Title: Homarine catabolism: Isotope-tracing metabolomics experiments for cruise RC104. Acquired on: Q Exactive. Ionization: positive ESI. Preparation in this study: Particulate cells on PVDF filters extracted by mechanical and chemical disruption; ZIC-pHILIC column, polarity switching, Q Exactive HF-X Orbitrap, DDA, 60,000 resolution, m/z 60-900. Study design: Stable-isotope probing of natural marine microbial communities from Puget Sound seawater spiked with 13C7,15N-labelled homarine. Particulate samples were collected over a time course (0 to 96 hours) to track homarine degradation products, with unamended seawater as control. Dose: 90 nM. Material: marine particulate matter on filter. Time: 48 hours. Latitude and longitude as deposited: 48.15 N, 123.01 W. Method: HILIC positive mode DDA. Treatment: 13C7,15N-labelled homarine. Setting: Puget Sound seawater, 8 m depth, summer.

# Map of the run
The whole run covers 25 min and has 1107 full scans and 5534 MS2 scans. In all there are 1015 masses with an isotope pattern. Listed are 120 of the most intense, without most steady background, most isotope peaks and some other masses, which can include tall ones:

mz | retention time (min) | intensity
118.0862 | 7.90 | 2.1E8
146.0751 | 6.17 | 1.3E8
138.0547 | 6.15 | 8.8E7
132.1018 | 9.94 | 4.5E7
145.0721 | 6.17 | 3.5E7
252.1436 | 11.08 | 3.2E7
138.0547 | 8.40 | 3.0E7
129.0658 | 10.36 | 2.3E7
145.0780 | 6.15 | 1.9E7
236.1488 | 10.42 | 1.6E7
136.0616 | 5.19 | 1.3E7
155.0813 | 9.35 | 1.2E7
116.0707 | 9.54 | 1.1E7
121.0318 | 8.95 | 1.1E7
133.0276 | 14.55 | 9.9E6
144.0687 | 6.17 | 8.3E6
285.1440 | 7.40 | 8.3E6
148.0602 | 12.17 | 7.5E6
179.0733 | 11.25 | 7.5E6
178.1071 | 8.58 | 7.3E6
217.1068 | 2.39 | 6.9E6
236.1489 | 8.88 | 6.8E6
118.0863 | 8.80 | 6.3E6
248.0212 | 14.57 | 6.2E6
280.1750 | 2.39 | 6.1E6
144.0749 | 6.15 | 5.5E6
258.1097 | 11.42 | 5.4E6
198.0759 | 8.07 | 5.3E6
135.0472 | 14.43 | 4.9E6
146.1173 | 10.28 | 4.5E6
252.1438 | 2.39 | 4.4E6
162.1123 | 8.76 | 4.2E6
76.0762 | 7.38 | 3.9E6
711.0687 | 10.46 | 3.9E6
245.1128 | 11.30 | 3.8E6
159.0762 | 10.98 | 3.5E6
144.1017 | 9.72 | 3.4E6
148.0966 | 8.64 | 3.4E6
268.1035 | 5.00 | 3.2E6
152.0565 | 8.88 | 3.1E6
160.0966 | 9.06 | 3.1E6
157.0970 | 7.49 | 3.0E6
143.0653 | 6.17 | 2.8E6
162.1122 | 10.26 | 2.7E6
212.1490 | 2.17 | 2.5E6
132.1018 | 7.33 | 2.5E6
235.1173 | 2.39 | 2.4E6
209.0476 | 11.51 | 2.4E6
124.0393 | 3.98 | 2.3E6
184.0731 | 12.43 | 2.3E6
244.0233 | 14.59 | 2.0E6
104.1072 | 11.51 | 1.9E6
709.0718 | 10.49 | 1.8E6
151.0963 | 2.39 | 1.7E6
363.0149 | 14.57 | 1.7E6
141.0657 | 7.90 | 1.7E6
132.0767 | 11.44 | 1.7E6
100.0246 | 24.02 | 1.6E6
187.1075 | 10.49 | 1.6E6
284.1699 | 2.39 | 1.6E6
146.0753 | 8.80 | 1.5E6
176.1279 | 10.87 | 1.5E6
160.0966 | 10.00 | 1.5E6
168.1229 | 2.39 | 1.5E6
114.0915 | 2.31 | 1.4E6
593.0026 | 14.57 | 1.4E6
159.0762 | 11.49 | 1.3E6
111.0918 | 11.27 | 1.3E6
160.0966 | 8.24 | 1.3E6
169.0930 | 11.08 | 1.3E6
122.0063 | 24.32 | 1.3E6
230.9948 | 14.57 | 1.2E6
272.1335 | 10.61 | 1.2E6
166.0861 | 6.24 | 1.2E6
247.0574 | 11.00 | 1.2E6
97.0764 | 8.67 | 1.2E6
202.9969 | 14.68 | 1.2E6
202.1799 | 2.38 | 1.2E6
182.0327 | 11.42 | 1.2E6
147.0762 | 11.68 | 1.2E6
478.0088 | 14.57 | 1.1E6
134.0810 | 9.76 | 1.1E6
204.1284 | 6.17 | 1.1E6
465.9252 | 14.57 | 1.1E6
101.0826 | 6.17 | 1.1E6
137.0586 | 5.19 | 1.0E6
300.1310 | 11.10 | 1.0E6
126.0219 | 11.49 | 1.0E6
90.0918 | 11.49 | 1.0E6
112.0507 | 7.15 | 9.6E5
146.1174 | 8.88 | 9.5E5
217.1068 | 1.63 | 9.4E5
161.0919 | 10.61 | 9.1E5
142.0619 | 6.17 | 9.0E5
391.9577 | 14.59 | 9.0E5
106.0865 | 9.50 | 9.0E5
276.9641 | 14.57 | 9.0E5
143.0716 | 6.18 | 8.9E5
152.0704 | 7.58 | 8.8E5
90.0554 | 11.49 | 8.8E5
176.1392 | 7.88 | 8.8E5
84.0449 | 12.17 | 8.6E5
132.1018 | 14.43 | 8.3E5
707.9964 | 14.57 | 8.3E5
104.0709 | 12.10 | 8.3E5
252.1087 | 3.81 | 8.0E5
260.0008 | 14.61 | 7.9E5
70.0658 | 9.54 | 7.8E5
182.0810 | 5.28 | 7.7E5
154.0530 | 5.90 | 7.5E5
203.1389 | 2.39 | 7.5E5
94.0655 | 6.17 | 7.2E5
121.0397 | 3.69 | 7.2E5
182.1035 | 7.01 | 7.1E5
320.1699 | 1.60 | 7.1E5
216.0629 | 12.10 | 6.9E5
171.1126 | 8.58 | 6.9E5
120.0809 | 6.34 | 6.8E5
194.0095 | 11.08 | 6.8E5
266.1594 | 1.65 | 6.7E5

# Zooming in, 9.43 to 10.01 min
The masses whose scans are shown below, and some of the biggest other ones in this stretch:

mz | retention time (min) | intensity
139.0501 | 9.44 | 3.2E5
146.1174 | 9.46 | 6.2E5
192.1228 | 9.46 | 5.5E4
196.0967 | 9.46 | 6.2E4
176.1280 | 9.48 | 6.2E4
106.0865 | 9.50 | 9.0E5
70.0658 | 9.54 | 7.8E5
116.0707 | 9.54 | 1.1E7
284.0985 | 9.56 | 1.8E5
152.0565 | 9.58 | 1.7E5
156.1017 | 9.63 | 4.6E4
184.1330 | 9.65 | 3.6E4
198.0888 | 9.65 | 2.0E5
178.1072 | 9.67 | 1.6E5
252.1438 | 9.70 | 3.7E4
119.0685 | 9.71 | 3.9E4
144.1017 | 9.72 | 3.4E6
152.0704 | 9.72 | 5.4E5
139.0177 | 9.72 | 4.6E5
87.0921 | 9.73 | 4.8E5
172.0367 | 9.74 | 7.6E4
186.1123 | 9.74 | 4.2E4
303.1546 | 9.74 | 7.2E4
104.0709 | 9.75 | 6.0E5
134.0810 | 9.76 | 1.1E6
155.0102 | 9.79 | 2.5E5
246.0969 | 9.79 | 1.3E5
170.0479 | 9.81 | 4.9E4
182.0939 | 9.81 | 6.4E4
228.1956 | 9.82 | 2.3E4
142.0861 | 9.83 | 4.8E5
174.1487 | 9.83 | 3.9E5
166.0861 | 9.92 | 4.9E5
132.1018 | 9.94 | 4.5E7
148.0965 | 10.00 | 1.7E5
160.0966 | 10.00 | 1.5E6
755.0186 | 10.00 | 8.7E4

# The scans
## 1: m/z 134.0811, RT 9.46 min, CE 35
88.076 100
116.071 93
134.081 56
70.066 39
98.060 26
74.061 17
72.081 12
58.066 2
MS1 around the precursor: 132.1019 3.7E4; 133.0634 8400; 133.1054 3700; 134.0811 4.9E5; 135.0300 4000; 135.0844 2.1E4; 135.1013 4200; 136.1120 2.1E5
C5H12NO3+; most likely C5H11NO3 as [M+H]+. No structure assigned. Class: Carboxylic acids and derivatives.
Candidates for C5H11NO3 [M+H]+, with the chance of each:
0.06 2-Amino-4-hydroxy-3-methylbutanoic acid, CC(CO)C(N)C(=O)O
0.06 CC(C)(O)C(N)C(=O)O
0.04 CCC(O)C(N)C(=O)O
0.84 none of these
Annotated peaks:
70.066 = C4H8N+
72.081 = C4H10N+
74.061 = C3H8NO+
88.076 = C4H10NO+
98.060 = C5H8NO+
116.071 = C5H10NO2+
134.081 = precursor

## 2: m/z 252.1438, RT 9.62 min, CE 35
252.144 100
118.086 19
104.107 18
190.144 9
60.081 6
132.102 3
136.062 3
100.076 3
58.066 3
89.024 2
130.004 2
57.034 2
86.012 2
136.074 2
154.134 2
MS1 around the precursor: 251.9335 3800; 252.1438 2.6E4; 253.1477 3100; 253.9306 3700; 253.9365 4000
Best ion formula, uncertain: C10H22NO6+.
Annotated peaks:
57.034 = C3H5O+
58.066 = C3H8N+
60.081 = C3H10N+
89.024 = C3H5O3+
100.076 = C5H10NO+
104.107 = C5H14NO+
118.086 = C5H12NO2+
132.102 = C6H14NO2+
190.144 = C9H20NO3+
252.144 = precursor

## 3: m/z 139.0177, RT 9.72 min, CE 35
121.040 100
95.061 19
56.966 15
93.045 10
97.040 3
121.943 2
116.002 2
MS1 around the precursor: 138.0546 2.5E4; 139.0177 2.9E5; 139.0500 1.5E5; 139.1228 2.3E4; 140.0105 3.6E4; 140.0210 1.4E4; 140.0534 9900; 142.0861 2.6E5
Probably not a sample metabolite as such: calcium adduct ion, CaC4H7N2O+. This scan alone may not settle the call.

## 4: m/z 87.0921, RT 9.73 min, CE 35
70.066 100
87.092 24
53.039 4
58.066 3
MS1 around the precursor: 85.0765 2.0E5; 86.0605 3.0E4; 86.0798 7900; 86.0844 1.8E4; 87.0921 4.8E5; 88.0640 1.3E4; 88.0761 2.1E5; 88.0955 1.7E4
C4H11N2+; most likely C4H10N2 as [M+H]+. No structure assigned.
Annotated peaks:
70.066 = C4H8N+
87.092 = precursor

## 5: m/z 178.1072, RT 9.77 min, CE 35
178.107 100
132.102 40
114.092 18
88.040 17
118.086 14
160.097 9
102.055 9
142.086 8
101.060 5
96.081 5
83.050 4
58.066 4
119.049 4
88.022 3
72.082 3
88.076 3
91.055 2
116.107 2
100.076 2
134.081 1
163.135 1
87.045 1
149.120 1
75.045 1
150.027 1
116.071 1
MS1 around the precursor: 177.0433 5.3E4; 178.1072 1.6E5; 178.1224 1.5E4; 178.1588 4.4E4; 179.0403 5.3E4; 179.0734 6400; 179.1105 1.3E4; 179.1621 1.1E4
Level 3: related to the [M+H]+ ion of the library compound, CC(O)CNC(CO)C(=O)O, with +CH2 (+14.0157 Da). Formula C7H15NO4, [M+H]+. The scaffold is a hypothesis.
Annotated peaks:
58.066 = C3H8N+
72.082 = C4H10N+
88.040 = C3H6NO2+
96.081 = C6H10N+
100.076 = C5H10NO+
102.055 = C4H8NO2+
114.092 = C6H12NO+
116.071 = C5H10NO2+
118.086 = C5H12NO2+
132.102 = C6H14NO2+
142.086 = C7H12NO2+
160.097 = C7H14NO3+
178.107 = precursor

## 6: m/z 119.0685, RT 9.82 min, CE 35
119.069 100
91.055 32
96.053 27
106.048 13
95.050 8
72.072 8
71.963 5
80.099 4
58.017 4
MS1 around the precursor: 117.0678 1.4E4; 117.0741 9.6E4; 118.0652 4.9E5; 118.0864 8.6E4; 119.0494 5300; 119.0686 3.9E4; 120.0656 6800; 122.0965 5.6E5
Best ion formula, uncertain: C8H8N+. What was isolated is the M+1 isotope of that ion.

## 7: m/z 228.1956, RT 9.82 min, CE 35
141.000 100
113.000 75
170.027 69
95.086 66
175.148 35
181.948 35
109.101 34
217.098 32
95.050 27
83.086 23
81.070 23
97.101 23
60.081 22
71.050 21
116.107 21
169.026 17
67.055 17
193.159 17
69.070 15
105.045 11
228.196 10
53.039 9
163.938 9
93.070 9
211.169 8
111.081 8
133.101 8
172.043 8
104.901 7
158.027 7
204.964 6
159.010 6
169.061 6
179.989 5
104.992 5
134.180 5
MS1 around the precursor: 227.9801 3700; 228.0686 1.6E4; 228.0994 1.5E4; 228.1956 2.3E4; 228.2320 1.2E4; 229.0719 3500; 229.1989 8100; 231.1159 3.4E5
Best ion formula, uncertain: C13H26NO2+. The spectrum may be mixed.
Annotated peaks:
53.039 = C4H5+
60.081 = C3H10N+
67.055 = C5H7+
69.070 = C5H9+
71.050 = C4H7O+
81.070 = C6H9+
83.086 = C6H11+
93.070 = C7H9+
95.050 = C6H7O+
95.086 = C7H11+
97.101 = C7H13+
109.101 = C8H13+
111.081 = C7H11O+
116.107 = C6H14NO+
133.101 = C10H13+
175.148 = C13H19+
193.159 = C13H21O+
228.196 = precursor

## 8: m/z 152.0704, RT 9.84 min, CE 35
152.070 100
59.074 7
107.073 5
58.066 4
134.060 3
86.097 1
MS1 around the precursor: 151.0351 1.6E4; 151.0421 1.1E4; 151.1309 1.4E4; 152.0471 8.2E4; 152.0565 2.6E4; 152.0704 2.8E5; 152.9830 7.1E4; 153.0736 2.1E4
C8H10NO2+; most likely C8H9NO2 as [M+H]+. No structure assigned.

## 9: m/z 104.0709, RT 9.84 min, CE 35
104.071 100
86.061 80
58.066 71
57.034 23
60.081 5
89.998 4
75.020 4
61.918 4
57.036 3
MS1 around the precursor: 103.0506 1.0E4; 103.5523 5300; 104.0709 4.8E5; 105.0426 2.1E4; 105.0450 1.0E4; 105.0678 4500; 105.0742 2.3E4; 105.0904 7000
Tentatively 3-aminoisobutanoic acid, CC(CN)C(=O)O or a related isomer (C4H9NO2, [M+H]+).
Candidates for C4H9NO2 [M+H]+, with the chance of each:
0.34 3-aminoisobutanoic acid, CC(CN)C(=O)O
0.66 none of these
Annotated peaks:
57.034 = C3H5O+
58.066 = C3H8N+
60.081 = C3H10N+
86.061 = C4H8NO+
104.071 = precursor

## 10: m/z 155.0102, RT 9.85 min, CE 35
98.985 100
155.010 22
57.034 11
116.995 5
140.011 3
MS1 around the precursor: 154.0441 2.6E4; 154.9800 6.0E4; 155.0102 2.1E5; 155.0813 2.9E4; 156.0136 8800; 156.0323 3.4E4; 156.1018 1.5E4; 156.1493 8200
Ion formula C3H8O5P+; adduct and structure open.
Annotated peaks:
57.034 = C3H5O+
98.985 = H4O4P+
116.995 = H6O5P+
155.010 = precursor

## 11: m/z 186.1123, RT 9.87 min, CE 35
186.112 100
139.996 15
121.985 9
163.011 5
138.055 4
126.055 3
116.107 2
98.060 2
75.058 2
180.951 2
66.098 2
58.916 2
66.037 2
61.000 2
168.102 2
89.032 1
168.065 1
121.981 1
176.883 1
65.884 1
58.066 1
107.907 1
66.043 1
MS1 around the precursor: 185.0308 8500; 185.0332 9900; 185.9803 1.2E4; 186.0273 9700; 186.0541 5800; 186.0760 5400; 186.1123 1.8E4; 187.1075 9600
Best ion formula, uncertain: C9H16NO3+. The spectrum may be mixed.

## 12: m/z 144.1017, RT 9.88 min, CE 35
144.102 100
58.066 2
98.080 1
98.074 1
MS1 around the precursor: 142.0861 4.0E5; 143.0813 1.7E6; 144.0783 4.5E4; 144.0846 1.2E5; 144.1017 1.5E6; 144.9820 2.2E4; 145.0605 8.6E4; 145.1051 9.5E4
Ion formula C7H14NO2+; adduct and structure open.
Annotated peaks:
58.066 = C3H8N+
144.102 = precursor

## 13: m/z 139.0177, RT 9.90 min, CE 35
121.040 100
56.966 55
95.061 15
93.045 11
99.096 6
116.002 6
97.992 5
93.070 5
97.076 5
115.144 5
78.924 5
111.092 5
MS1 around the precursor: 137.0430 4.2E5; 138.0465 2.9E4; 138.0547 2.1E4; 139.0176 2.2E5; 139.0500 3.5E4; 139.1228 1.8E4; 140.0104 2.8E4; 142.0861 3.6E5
Probably not a sample metabolite as such: calcium adduct ion, CaC4H7N2O+. This scan alone may not settle the call.

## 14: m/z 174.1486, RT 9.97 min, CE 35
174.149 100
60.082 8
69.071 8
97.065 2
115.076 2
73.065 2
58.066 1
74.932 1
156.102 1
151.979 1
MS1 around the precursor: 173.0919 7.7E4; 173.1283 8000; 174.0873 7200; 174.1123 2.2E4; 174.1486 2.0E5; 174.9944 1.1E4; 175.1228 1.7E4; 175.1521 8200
Tentatively 5-carboxypentyl(trimethyl)azanium, C[N+](C)(C)CCCCCC(=O)O (C9H20NO2, [M]+).
Candidates for C9H20NO2 [M]+, with the chance of each:
0.68 5-carboxypentyl(trimethyl)azanium, C[N+](C)(C)CCCCCC(=O)O
0.32 none of these
Annotated peaks:
58.066 = C3H8N+
60.082 = C3H10N+
69.071 = C5H9+
73.065 = C4H9O+
97.065 = C6H9O+
115.076 = C6H11O2+
174.149 = precursor

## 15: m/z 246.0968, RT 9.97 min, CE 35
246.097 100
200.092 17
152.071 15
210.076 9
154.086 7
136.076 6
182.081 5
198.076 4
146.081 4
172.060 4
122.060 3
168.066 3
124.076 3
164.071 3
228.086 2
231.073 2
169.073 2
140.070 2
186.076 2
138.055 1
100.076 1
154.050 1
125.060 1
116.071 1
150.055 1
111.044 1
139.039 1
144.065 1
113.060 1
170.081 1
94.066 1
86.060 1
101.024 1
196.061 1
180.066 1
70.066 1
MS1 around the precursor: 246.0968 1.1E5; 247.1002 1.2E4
Tentatively Mycosporine glycine, COC1=C(NCC(=O)O)CC(O)(CO)CC1=O (C10H15NO6, [M+H]+). Class: Carboxylic acids and derivatives.
Candidates for C10H15NO6 [M+H]+, with the chance of each:
0.53 Mycosporine glycine, COC1=C(NCC(=O)O)CC(O)(CO)CC1=O
0.47 none of these
Annotated peaks:
70.066 = C4H8N+
86.060 = C4H8NO+
94.066 = C6H8N+
100.076 = C5H10NO+
101.024 = C4H5O3+
111.044 = C6H7O2+
113.060 = C6H9O2+
116.071 = C5H10NO2+
122.060 = C7H8NO+
124.076 = C7H10NO+
125.060 = C7H9O2+
136.076 = C8H10NO+
138.055 = C7H8NO2+
139.039 = C7H7O3+
140.070 = C7H10NO2+
144.065 = C6H10NO3+
146.081 = C6H12NO3+
150.055 = C8H8NO2+
152.071 = C8H10NO2+
154.050 = C7H8NO3+
154.086 = C8H12NO2+
164.071 = C9H10NO2+
168.066 = C8H10NO3+
169.073 = C8H11NO3+•
170.081 = C8H12NO3+
172.060 = C7H10NO4+
180.066 = C9H10NO3+
182.081 = C9H12NO3+
186.076 = C8H12NO4+
196.061 = C9H10NO4+
198.076 = C9H12NO4+
200.092 = C9H14NO4+
210.076 = C10H12NO4+
228.086 = C10H14NO5+
231.073 = C9H13NO6+•
246.097 = precursor

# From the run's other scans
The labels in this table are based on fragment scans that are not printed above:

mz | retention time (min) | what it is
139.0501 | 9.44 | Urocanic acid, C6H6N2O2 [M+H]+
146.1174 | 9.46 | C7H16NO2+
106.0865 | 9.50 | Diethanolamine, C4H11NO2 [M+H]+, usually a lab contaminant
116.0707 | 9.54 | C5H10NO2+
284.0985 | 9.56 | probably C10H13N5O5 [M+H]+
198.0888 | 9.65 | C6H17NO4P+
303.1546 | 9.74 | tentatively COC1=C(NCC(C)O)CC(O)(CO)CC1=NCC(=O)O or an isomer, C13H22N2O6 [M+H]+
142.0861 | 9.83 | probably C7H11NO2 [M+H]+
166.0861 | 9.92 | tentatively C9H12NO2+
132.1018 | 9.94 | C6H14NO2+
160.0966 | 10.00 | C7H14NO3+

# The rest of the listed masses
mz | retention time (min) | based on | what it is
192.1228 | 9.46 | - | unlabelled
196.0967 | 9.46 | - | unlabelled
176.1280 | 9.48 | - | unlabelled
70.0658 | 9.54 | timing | probably [M+H-2H2O]+ of the molecule that gives 106.0865 (Diethanolamine), usually a lab contaminant
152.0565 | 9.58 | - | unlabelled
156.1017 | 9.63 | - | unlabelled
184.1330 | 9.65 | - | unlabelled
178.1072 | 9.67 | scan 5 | probably C7H15NO4 [M+H]+
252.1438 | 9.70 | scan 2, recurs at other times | tentatively C10H22NO6+ (perhaps background, or a peak's tail)
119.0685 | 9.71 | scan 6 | perhaps an isotope peak of C8H8N+
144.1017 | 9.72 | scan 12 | C7H14NO2+
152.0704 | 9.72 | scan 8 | probably C8H9NO2 [M+H]+
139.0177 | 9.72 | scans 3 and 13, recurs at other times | probably a calcium adduct ion (perhaps background, or a peak's tail)
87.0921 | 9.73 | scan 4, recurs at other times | probably C4H10N2 [M+H]+ (perhaps background, or a peak's tail)
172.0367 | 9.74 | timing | probably [M+K]+ of the molecule that gives 134.0810 (C5H11NO3)
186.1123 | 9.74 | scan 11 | tentatively C9H16NO3+ (the spectrum may be mixed)
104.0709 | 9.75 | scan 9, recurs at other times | tentatively 3-aminoisobutanoic acid or an isomer, C4H9NO2 [M+H]+ (perhaps background, or a peak's tail)
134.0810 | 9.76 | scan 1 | probably C5H11NO3 [M+H]+
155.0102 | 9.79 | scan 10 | C3H8O5P+
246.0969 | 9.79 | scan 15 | tentatively Mycosporine glycine, C10H15NO6 [M+H]+
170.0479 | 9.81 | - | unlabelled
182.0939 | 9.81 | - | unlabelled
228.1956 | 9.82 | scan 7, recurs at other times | tentatively C13H26NO2+ (the spectrum may be mixed) (perhaps background, or a peak's tail)
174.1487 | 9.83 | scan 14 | tentatively 5-carboxypentyl(trimethyl)azanium, C9H20NO2 [M]+
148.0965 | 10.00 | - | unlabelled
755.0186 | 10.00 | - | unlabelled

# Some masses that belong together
- At 9.50 min, 2 masses probably come from one molecule, Diethanolamine (C4H11NO2), usually a lab contaminant: 106.0865 [M+H]+ and 70.0658 [M+H-2H2O]+.
- At 9.76 min, 2 masses probably come from one molecule, C5H11NO3: 134.0810 [M+H]+ and 172.0367 [M+K]+.